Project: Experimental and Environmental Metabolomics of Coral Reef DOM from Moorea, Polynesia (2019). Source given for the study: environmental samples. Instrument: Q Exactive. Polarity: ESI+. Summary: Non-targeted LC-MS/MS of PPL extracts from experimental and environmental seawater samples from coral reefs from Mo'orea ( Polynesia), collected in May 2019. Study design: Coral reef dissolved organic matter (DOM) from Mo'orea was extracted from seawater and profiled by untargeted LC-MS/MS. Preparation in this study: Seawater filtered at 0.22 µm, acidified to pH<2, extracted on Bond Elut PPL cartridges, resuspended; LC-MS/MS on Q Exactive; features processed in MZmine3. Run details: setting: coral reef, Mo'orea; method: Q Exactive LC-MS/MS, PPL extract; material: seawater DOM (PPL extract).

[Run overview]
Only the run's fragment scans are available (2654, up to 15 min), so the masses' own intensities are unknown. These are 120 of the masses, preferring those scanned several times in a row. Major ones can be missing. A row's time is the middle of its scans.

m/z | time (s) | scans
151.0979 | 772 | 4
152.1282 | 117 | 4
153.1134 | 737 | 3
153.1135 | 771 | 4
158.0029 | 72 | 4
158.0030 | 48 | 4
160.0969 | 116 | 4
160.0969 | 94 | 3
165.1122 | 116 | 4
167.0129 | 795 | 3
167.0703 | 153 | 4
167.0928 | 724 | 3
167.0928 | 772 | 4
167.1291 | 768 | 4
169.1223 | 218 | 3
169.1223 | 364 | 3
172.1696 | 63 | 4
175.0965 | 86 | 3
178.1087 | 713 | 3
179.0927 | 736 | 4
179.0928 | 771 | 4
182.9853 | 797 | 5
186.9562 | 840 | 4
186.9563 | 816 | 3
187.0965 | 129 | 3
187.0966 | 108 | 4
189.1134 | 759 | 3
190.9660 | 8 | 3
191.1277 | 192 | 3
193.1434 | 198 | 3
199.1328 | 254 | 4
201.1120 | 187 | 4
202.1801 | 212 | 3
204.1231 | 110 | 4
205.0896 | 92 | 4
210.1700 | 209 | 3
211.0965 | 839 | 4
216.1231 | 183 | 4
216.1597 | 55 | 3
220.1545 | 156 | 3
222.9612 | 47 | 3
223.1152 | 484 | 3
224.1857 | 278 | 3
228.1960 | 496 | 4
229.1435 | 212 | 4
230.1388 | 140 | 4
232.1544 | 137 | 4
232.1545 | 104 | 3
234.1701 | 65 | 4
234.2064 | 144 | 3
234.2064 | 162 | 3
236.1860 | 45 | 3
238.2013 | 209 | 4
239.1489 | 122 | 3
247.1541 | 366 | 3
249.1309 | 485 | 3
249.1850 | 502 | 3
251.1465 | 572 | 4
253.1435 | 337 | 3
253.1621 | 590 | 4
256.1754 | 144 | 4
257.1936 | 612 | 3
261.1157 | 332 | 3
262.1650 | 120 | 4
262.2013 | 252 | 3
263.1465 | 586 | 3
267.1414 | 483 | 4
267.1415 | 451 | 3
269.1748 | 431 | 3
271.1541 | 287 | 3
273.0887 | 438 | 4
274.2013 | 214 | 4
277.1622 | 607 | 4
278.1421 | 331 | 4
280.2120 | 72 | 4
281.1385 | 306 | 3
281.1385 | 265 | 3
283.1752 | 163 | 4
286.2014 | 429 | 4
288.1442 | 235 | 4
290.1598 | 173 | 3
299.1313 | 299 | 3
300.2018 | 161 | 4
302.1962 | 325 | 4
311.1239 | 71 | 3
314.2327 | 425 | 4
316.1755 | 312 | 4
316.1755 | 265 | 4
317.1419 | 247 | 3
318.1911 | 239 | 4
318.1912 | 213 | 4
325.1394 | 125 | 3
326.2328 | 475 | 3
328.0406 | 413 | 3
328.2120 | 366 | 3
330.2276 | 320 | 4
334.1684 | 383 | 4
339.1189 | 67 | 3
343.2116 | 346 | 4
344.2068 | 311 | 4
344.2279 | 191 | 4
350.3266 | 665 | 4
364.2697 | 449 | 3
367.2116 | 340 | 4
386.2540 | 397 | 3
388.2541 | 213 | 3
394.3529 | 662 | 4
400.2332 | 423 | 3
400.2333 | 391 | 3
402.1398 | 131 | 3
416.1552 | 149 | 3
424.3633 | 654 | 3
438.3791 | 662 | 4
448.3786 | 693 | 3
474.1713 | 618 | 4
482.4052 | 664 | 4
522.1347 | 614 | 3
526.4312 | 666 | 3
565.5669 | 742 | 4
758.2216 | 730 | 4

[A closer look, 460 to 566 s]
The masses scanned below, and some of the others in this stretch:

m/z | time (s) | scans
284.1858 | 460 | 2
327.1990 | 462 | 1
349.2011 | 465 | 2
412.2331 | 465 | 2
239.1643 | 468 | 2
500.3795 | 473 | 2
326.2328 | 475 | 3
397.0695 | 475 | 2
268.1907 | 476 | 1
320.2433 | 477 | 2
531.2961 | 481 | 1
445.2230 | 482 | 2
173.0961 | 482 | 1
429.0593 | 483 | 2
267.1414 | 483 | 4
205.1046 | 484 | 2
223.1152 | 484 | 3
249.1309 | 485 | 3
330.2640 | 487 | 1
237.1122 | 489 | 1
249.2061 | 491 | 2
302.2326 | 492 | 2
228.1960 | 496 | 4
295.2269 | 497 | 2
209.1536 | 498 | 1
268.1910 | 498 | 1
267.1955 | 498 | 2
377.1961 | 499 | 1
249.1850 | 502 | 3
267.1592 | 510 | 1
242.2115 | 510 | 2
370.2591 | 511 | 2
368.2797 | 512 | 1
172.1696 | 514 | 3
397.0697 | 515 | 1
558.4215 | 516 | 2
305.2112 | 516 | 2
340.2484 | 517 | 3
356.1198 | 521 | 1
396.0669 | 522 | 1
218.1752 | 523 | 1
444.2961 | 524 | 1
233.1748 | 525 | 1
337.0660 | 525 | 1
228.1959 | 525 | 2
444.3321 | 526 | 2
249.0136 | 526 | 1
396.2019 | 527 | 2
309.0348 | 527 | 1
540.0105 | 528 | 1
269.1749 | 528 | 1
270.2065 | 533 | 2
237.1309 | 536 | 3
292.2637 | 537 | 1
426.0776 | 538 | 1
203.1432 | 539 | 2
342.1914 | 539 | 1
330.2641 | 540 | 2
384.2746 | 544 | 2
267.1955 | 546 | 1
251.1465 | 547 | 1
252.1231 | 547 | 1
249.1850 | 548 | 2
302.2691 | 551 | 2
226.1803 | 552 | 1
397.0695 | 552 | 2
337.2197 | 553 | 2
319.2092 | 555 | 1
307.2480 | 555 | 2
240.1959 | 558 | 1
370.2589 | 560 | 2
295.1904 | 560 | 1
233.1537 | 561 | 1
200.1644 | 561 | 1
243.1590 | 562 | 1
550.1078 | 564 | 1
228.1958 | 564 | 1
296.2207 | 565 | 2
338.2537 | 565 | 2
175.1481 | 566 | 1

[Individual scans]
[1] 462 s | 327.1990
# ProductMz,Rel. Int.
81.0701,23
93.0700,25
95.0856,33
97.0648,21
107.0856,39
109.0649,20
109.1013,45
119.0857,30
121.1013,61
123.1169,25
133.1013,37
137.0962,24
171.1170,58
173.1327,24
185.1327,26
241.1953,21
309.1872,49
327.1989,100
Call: Best ion formula, uncertain: C18H31O3S+.
Peak formulas, by exact mass: 81.0701 C6H9+ | 93.0700 C7H9+ | 95.0856 C7H11+ | 97.0648 C6H9O+ | 107.0856 C8H11+ | 109.0649 C7H9O+ | 109.1013 C8H13+ | 119.0857 C9H11+ | 123.1169 C9H15+ | 137.0962 C9H13O+ | 171.1170 C13H15+ | 173.1327 C13H17+ | 241.1953 C18H25+ | 327.1989 C18H31O3S+ (precursor)

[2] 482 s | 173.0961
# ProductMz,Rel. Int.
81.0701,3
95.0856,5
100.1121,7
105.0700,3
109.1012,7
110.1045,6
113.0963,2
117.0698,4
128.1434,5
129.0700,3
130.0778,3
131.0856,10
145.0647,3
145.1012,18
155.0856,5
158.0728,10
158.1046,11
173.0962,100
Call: Composition C12H13O+; not identified further.
Peak formulas, by exact mass: 81.0701 C6H9+ | 105.0700 C8H9+ | 117.0698 C9H9+ | 129.0700 C10H9+ | 130.0778 C10H10+• | 131.0856 C10H11+ | 145.0647 C10H9O+ | 145.1012 C11H13+ | 155.0856 C12H11+ | 158.0728 C11H10O+• | 173.0962 C12H13O+ (precursor)

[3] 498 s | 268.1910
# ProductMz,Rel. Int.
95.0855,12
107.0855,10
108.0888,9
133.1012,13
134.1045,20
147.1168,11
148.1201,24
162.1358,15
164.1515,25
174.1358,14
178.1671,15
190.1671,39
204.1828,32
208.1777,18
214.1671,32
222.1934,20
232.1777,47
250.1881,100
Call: Best ion formula, uncertain: C15H26NO3+. Some main peaks are unassigned, so the spectrum may be mixed.

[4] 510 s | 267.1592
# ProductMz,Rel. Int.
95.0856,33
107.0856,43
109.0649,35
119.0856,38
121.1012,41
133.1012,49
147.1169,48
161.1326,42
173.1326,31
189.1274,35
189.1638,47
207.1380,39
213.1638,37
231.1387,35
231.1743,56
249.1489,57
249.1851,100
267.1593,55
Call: Composition C15H23O4+; not identified further.
Peak formulas, by exact mass: 95.0856 C7H11+ | 107.0856 C8H11+ | 109.0649 C7H9O+ | 119.0856 C9H11+ | 147.1169 C11H15+ | 161.1326 C12H17+ | 173.1326 C13H17+ | 189.1274 C13H17O+ | 189.1638 C14H21+ | 207.1380 C13H19O2+ | 231.1387 C15H19O2+ | 249.1489 C15H21O3+ | 267.1593 C15H23O4+ (precursor)

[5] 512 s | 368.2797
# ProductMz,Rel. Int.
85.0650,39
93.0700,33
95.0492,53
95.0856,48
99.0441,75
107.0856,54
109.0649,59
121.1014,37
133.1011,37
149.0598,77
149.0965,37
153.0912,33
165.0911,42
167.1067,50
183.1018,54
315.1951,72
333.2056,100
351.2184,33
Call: C21H38NO4+; most likely C21H34O4 as [M+NH4]+. No structure assigned.
Peak formulas, by exact mass: 85.0650 C5H9O+ | 93.0700 C7H9+ | 95.0492 C6H7O+ | 95.0856 C7H11+ | 99.0441 C5H7O2+ | 107.0856 C8H11+ | 109.0649 C7H9O+ | 149.0598 C9H9O2+ | 149.0965 C10H13O+ | 153.0912 C9H13O2+ | 165.0911 C10H13O2+ | 167.1067 C10H15O2+ | 183.1018 C10H15O3+

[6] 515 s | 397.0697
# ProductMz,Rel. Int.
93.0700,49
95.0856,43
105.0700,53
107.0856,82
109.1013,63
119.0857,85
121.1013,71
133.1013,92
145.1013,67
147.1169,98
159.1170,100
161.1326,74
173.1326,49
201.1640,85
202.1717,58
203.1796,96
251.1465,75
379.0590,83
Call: Neutral losses: H2O to 379.0590. Fragments with one fitting formula: 173.1326 C13H17+, 161.1326 C12H17+, 159.1170 C12H15+, 147.1169 C11H15+, 145.1013 C11H13+, 119.0857 C9H11+, 109.1013 C8H13+, 107.0856 C8H11+, 105.0700 C8H9+, 95.0856 C7H11+, 93.0700 C7H9+.

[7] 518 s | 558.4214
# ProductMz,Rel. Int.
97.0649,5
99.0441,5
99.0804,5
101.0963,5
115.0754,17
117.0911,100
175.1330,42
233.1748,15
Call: Likely PPG (9), CC(O)COC(C)COC(C)COC(C)COC(C)COC(C)COC(C)COC(C)COC(C)CO (C27H56O10, [M+NH4]+).
Candidates for C27H56O10 [M+NH4]+, with the chance of each: PPG (9), CC(O)COC(C)COC(C)COC(C)COC(C)COC(C)COC(C)COC(C)COC(C)CO 81% | other 19%
Peak formulas, by exact mass: 97.0649 C6H9O+ | 99.0441 C5H7O2+ | 99.0804 C6H11O+ | 101.0963 C6H13O+ | 115.0754 C6H11O2+ | 117.0911 C6H13O2+ | 175.1330 C9H19O3+ | 233.1748 C12H25O4+

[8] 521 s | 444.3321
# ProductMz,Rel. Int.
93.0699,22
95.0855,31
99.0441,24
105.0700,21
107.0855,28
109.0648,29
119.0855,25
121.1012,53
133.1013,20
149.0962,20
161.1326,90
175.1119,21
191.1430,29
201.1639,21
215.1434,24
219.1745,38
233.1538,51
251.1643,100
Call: C24H46NO6+; most likely C24H42O6 as [M+NH4]+. No structure assigned.
Peak formulas, by exact mass: 93.0699 C7H9+ | 95.0855 C7H11+ | 99.0441 C5H7O2+ | 105.0700 C8H9+ | 107.0855 C8H11+ | 109.0648 C7H9O+ | 119.0855 C9H11+ | 149.0962 C10H13O+ | 161.1326 C12H17+ | 175.1119 C12H15O+ | 191.1430 C13H19O+ | 201.1639 C15H21+ | 215.1434 C15H19O+ | 219.1745 C15H23O+ | 233.1538 C15H21O2+

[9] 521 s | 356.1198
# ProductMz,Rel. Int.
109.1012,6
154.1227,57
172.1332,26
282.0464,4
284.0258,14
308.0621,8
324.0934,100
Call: Neutral losses: CH4O to 324.0934. Fragments with one fitting formula: 172.1332 C9H18NO2+, 154.1227 C9H16NO+, 109.1012 C8H13+. Ranked ion formulas (unconfirmed): C13H26NO6S2+, score 0.15.

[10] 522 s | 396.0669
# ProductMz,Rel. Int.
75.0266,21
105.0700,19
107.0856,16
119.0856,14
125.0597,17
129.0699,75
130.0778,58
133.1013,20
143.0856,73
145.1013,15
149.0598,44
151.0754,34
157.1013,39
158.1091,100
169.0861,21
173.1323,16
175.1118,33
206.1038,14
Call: Fragments with one fitting formula: 173.1323 C13H17+, 169.0861 C9H13O3+, 157.1013 C12H13+, 151.0754 C9H11O2+, 145.1013 C11H13+, 143.0856 C11H11+, 129.0699 C10H9+, 125.0597 C7H9O2+, 119.0856 C9H11+, 107.0856 C8H11+, 105.0700 C8H9+. Ranked ion formulas (unconfirmed): C18H19ClNO5S+, score 0.27.

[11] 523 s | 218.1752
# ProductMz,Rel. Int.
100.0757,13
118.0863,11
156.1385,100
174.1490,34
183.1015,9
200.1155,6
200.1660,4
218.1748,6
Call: C11H24NO3+; most likely C11H23NO3 as [M+H]+. No structure assigned.
Peak formulas, by exact mass: 100.0757 C5H10NO+ | 118.0863 C5H12NO2+ | 156.1385 C9H18NO+ | 174.1490 C9H20NO2+ | 218.1748 C11H24NO3+ (precursor)

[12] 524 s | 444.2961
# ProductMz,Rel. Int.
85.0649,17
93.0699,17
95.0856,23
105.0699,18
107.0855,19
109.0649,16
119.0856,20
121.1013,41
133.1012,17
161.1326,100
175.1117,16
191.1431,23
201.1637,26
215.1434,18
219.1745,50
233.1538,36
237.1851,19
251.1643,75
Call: C23H42NO7+; most likely C23H38O7 as [M+NH4]+. No structure assigned.
Peak formulas, by exact mass: 85.0649 C5H9O+ | 93.0699 C7H9+ | 95.0856 C7H11+ | 105.0699 C8H9+ | 107.0855 C8H11+ | 109.0649 C7H9O+ | 119.0856 C9H11+ | 161.1326 C12H17+ | 175.1117 C12H15O+ | 191.1431 C13H19O+ | 201.1637 C15H21+ | 215.1434 C15H19O+ | 219.1745 C15H23O+ | 233.1538 C15H21O2+ | 237.1851 C15H25O2+ | 251.1643 C15H23O3+

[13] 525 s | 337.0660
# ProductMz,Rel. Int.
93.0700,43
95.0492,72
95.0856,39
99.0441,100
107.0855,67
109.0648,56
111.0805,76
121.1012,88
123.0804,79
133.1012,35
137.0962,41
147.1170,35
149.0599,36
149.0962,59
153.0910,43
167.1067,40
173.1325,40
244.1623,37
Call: Fragments with one fitting formula: 111.0805 C7H11O+, 109.0648 C7H9O+, 107.0855 C8H11+, 99.0441 C5H7O2+, 95.0856 C7H11+, 95.0492 C6H7O+, 93.0700 C7H9+.

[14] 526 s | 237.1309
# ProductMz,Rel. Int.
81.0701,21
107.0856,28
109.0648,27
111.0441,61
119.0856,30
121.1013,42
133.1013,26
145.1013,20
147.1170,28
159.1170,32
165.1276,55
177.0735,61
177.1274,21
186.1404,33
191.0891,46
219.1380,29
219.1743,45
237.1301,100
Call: C14H21OS+; most likely C14H20OS as [M+H]+. No structure assigned.
Peak formulas, by exact mass: 81.0701 C6H9+ | 107.0856 C8H11+ | 109.0648 C7H9O+ | 119.0856 C9H11+ | 145.1013 C11H13+ | 147.1170 C11H15+ | 159.1170 C12H15+ | 165.1276 C11H17O+ | 177.0735 C11H13S+ | 177.1274 C12H17O+ | 186.1404 C14H18+• | 191.0891 C12H15S+ | 237.1301 C14H21OS+ (precursor)

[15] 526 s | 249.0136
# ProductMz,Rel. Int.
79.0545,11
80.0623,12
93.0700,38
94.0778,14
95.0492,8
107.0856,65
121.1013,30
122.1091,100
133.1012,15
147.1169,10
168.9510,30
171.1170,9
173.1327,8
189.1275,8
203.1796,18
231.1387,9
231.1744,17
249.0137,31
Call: No confident match or formula.

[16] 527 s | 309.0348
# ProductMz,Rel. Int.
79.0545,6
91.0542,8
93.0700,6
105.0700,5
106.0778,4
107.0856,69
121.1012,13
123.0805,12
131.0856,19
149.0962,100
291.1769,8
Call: Fragments with one fitting formula: 107.0856 C8H11+, 93.0700 C7H9+, 91.0542 C7H7+, 79.0545 C6H7+. Ranked ion formulas (unconfirmed): C12H14BrN4O+, score 0.23; C15H14ClO3S+, score 0.18.

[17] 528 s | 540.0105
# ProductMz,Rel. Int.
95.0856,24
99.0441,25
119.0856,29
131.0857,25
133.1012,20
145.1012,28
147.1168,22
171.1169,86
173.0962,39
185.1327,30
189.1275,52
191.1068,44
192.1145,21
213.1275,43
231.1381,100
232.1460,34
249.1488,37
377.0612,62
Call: Fragments with one fitting formula: 171.1169 C13H15+, 147.1168 C11H15+, 145.1012 C11H13+, 131.0857 C10H11+, 119.0856 C9H11+, 99.0441 C5H7O2+, 95.0856 C7H11+.

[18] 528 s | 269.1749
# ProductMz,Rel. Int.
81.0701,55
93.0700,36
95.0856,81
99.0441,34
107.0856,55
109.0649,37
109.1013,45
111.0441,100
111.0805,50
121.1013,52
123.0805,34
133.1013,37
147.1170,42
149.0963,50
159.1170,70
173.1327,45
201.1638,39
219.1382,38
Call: Composition C15H25O4+; not identified further. A better scan would help confirm this.
Peak formulas, by exact mass: 81.0701 C6H9+ | 93.0700 C7H9+ | 95.0856 C7H11+ | 99.0441 C5H7O2+ | 107.0856 C8H11+ | 109.0649 C7H9O+ | 109.1013 C8H13+ | 111.0441 C6H7O2+ | 111.0805 C7H11O+ | 147.1170 C11H15+ | 149.0963 C10H13O+ | 159.1170 C12H15+ | 173.1327 C13H17+ | 219.1382 C14H19O2+

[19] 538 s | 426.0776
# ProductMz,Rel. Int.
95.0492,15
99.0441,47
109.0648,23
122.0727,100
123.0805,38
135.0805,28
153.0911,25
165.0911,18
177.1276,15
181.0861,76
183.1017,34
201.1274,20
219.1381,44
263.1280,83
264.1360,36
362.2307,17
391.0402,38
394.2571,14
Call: Neutral losses: H2O + NH3 to 391.0402. Fragments with one fitting formula: 165.0911 C10H13O2+, 153.0911 C9H13O2+, 135.0805 C9H11O+, 109.0648 C7H9O+, 99.0441 C5H7O2+, 95.0492 C6H7O+. Ranked ion formulas (unconfirmed): C12H22NNaO12P+, score 0.29; C19H21ClNO6S+, score 0.20.

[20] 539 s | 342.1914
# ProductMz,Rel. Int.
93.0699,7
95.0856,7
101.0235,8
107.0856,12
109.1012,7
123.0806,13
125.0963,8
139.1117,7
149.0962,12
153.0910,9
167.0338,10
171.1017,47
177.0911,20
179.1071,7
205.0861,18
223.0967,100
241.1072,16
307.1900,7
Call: C17H28NO6+; most likely C17H24O6 as [M+NH4]+. No structure assigned.
Peak formulas, by exact mass: 93.0699 C7H9+ | 95.0856 C7H11+ | 101.0235 C4H5O3+ | 107.0856 C8H11+ | 109.1012 C8H13+ | 125.0963 C8H13O+ | 139.1117 C9H15O+ | 149.0962 C10H13O+ | 153.0910 C9H13O2+ | 167.0338 C8H7O4+ | 171.1017 C9H15O3+ | 177.0911 C11H13O2+ | 179.1071 C11H15O2+ | 223.0967 C12H15O4+ | 241.1072 C12H17O5+

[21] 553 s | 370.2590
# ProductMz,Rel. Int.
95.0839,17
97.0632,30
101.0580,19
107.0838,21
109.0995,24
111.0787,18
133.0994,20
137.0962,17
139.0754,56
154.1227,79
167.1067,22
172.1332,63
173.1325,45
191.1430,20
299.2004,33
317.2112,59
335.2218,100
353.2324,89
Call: Composition C20H36NO5+; not identified further.
Peak formulas, by exact mass: 137.0962 C9H13O+ | 139.0754 C8H11O2+ | 154.1227 C9H16NO+ | 167.1067 C10H15O2+ | 172.1332 C9H18NO2+ | 173.1325 C13H17+ | 191.1430 C13H19O+ | 299.2004 C20H27O2+ | 317.2112 C20H29O3+ | 335.2218 C20H31O4+ | 353.2324 C20H33O5+

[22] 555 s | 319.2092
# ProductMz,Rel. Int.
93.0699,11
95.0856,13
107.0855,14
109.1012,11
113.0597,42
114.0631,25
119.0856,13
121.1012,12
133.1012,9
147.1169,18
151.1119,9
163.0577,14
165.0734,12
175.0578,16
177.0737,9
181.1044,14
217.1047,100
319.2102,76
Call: Fragments with one fitting formula: 151.1119 C10H15O+, 147.1169 C11H15+, 119.0856 C9H11+, 113.0597 C6H9O2+, 109.1012 C8H13+, 107.0855 C8H11+, 95.0856 C7H11+, 93.0699 C7H9+.

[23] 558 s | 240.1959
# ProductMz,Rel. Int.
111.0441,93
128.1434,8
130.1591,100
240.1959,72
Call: C14H26NO2+; most likely C14H25NO2 as [M+H]+. No structure assigned.
Candidates for C14H25NO2 [M+H]+, with the chance of each: [5-[(octylamino)methyl]furan-2-yl]methanol, CCCCCCCCNCc1ccc(CO)o1 45% | [5-[(dibutylamino)methyl]furan-2-yl]methanol, CCCCN(CCCC)Cc1ccc(CO)o1 24% | [5-[[bis(2-methylpropyl)amino]methyl]furan-2-yl]methanol, CC(C)CN(Cc1ccc(CO)o1)CC(C)C 4% | other 27%
Peak formulas, by exact mass: 111.0441 C6H7O2+ | 128.1434 C8H18N+ | 130.1591 C8H20N+ | 240.1959 C14H26NO2+ (precursor)

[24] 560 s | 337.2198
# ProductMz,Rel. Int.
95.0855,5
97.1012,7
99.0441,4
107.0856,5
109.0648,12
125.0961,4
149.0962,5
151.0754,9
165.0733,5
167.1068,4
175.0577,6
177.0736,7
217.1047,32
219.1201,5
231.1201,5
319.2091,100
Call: Best ion formula, uncertain: C20H33O2S+.
Peak formulas, by exact mass: 95.0855 C7H11+ | 97.1012 C7H13+ | 99.0441 C5H7O2+ | 107.0856 C8H11+ | 109.0648 C7H9O+ | 125.0961 C8H13O+ | 149.0962 C10H13O+ | 151.0754 C9H11O2+ | 165.0733 C10H13S+ | 167.1068 C10H15O2+ | 175.0577 C11H11S+ | 177.0736 C11H13S+ | 219.1201 C14H19S+ | 319.2091 C20H31OS+

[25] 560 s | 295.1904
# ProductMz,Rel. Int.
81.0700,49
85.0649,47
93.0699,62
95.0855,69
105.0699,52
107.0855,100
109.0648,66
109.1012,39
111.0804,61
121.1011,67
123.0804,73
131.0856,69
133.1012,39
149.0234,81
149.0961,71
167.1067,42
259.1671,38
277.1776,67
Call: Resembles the [M+H]+ spectrum of 8-[3-oxo-2-[(E)-pent-2-enyl]cyclopenten-1-yl]octanoic acid (CCC=CCC1=C(CCCCCCCC(=O)O)CCC1=O, m/z 293.2111); the precursor differs by +O -CH2. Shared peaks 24, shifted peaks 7. Formula C17H26O4, [M+H]+. The scaffold is a hypothesis.
Peak formulas, by exact mass: 81.0700 C6H9+ | 93.0699 C7H9+ | 95.0855 C7H11+ | 105.0699 C8H9+ | 107.0855 C8H11+ | 109.0648 C7H9O+ | 109.1012 C8H13+ | 111.0804 C7H11O+ | 131.0856 C10H11+ | 149.0961 C10H13O+

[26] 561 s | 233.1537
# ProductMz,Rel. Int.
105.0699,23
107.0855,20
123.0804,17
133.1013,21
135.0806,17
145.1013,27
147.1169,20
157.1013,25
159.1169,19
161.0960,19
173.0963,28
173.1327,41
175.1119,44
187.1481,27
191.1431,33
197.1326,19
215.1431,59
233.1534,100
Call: Composition C15H21O2+; not identified further.
Peak formulas, by exact mass: 105.0699 C8H9+ | 107.0855 C8H11+ | 135.0806 C9H11O+ | 145.1013 C11H13+ | 147.1169 C11H15+ | 157.1013 C12H13+ | 159.1169 C12H15+ | 161.0960 C11H13O+ | 173.0963 C12H13O+ | 173.1327 C13H17+ | 175.1119 C12H15O+ | 187.1481 C14H19+ | 191.1431 C13H19O+ | 197.1326 C15H17+ | 215.1431 C15H19O+ | 233.1534 C15H21O2+ (precursor)

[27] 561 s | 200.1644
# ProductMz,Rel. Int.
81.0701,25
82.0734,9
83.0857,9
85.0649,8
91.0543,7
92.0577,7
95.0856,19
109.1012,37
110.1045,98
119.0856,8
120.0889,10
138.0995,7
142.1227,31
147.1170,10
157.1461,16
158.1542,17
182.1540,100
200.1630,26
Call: Best ion formula, uncertain: C11H22NO2+.
Peak formulas, by exact mass: 81.0701 C6H9+ | 83.0857 C6H11+ | 85.0649 C5H9O+ | 91.0543 C7H7+ | 95.0856 C7H11+ | 109.1012 C8H13+ | 119.0856 C9H11+ | 142.1227 C8H16NO+ | 147.1170 C11H15+ | 158.1542 C9H20NO+ | 182.1540 C11H20NO+ | 200.1630 C11H22NO2+ (precursor)

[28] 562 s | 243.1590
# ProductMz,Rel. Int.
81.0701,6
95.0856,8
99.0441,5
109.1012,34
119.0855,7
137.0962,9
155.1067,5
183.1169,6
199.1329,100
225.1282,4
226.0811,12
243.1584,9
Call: Composition C13H23O4+; not identified further.
Candidates for C13H22O4 [M+H]+, with the chance of each: ethenyl 8-(1,3-dioxolan-2-yl)octanoate, C=COC(=O)CCCCCCCC1OCCO1 26% | C=COCCOC(=O)CCCCCCCC=O (in silico) 7% | O=C1CCCCCCC=COCCOCCO1 (in silico) 4% | other 63%
Peak formulas, by exact mass: 81.0701 C6H9+ | 95.0856 C7H11+ | 99.0441 C5H7O2+ | 109.1012 C8H13+ | 119.0855 C9H11+ | 137.0962 C9H13O+ | 155.1067 C9H15O2+ | 199.1329 C11H19O3+ | 243.1584 C13H23O4+ (precursor)

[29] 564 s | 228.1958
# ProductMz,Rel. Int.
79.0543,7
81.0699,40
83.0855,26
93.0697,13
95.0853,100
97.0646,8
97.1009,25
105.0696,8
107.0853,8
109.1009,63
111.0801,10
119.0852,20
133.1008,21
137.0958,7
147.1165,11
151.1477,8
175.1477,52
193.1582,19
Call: Composition C13H26NO2+; not identified further.
Peak formulas, by exact mass: 79.0543 C6H7+ | 81.0699 C6H9+ | 83.0855 C6H11+ | 93.0697 C7H9+ | 95.0853 C7H11+ | 97.0646 C6H9O+ | 97.1009 C7H13+ | 105.0696 C8H9+ | 107.0853 C8H11+ | 109.1009 C8H13+ | 111.0801 C7H11O+ | 119.0852 C9H11+ | 147.1165 C11H15+ | 151.1477 C11H19+ | 175.1477 C13H19+ | 193.1582 C13H21O+

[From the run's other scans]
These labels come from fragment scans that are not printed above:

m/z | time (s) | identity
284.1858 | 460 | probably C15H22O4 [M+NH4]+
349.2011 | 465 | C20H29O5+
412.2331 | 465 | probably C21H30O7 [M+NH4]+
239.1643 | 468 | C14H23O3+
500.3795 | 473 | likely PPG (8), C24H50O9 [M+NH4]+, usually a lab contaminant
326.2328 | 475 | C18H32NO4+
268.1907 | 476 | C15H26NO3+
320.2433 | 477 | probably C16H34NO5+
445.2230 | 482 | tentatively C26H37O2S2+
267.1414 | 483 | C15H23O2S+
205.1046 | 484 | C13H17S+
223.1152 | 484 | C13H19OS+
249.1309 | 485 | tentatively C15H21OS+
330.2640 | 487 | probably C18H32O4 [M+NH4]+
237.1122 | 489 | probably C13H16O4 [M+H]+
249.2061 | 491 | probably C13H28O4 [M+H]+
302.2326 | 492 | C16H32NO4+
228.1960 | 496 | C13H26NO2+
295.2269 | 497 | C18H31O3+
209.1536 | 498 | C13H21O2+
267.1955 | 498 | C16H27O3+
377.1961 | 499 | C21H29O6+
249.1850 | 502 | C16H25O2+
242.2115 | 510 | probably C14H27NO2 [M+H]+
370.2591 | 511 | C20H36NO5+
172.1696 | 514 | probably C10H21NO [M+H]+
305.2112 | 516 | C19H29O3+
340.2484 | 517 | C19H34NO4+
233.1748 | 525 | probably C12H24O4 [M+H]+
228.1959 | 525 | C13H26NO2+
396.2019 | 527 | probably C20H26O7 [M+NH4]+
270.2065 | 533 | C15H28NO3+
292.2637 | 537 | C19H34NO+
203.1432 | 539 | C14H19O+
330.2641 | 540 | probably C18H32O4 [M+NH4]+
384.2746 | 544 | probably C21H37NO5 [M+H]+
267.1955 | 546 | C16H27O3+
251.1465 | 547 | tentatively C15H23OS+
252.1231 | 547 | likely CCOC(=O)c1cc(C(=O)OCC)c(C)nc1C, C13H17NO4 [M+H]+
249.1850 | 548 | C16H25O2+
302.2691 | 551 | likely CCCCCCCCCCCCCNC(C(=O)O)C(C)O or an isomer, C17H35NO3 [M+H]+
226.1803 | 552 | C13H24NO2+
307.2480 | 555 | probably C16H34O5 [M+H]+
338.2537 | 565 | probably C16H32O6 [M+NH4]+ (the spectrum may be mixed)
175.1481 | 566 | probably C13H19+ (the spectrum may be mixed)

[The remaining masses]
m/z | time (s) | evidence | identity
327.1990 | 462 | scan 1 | tentatively C18H31O3S+
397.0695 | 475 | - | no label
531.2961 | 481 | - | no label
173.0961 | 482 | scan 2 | C12H13O+
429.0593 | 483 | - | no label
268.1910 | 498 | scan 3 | tentatively C15H26NO3+ (the spectrum may be mixed)
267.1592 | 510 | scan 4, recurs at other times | C15H23O4+ (perhaps background, or a peak's tail)
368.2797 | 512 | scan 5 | probably C21H34O4 [M+NH4]+
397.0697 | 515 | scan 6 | no label
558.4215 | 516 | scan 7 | likely PPG (9), C27H56O10 [M+NH4]+, usually a lab contaminant
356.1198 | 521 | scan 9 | no label
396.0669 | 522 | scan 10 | no label
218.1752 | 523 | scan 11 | probably C11H23NO3 [M+H]+
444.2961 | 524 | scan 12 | probably C23H38O7 [M+NH4]+
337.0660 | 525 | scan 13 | no label
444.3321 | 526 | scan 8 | probably C24H42O6 [M+NH4]+
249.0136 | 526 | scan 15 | no label
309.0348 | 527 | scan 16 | no label
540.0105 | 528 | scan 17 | no label
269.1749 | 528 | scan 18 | probably C15H25O4+
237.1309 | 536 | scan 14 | probably C14H20OS [M+H]+
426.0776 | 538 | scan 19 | no label
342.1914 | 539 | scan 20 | probably C17H24O6 [M+NH4]+
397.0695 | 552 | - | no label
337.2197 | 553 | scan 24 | tentatively C20H33O2S+
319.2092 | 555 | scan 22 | no label
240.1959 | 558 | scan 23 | probably C14H25NO2 [M+H]+
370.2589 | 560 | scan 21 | C20H36NO5+
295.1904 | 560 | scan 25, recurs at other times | probably C17H26O4 [M+H]+ (perhaps background, or a peak's tail)
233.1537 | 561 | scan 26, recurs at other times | C15H21O2+ (perhaps background, or a peak's tail)
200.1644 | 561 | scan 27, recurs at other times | tentatively C11H22NO2+ (perhaps background, or a peak's tail)
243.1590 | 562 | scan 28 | C13H23O4+
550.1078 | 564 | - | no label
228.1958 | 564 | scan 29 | C13H26NO2+
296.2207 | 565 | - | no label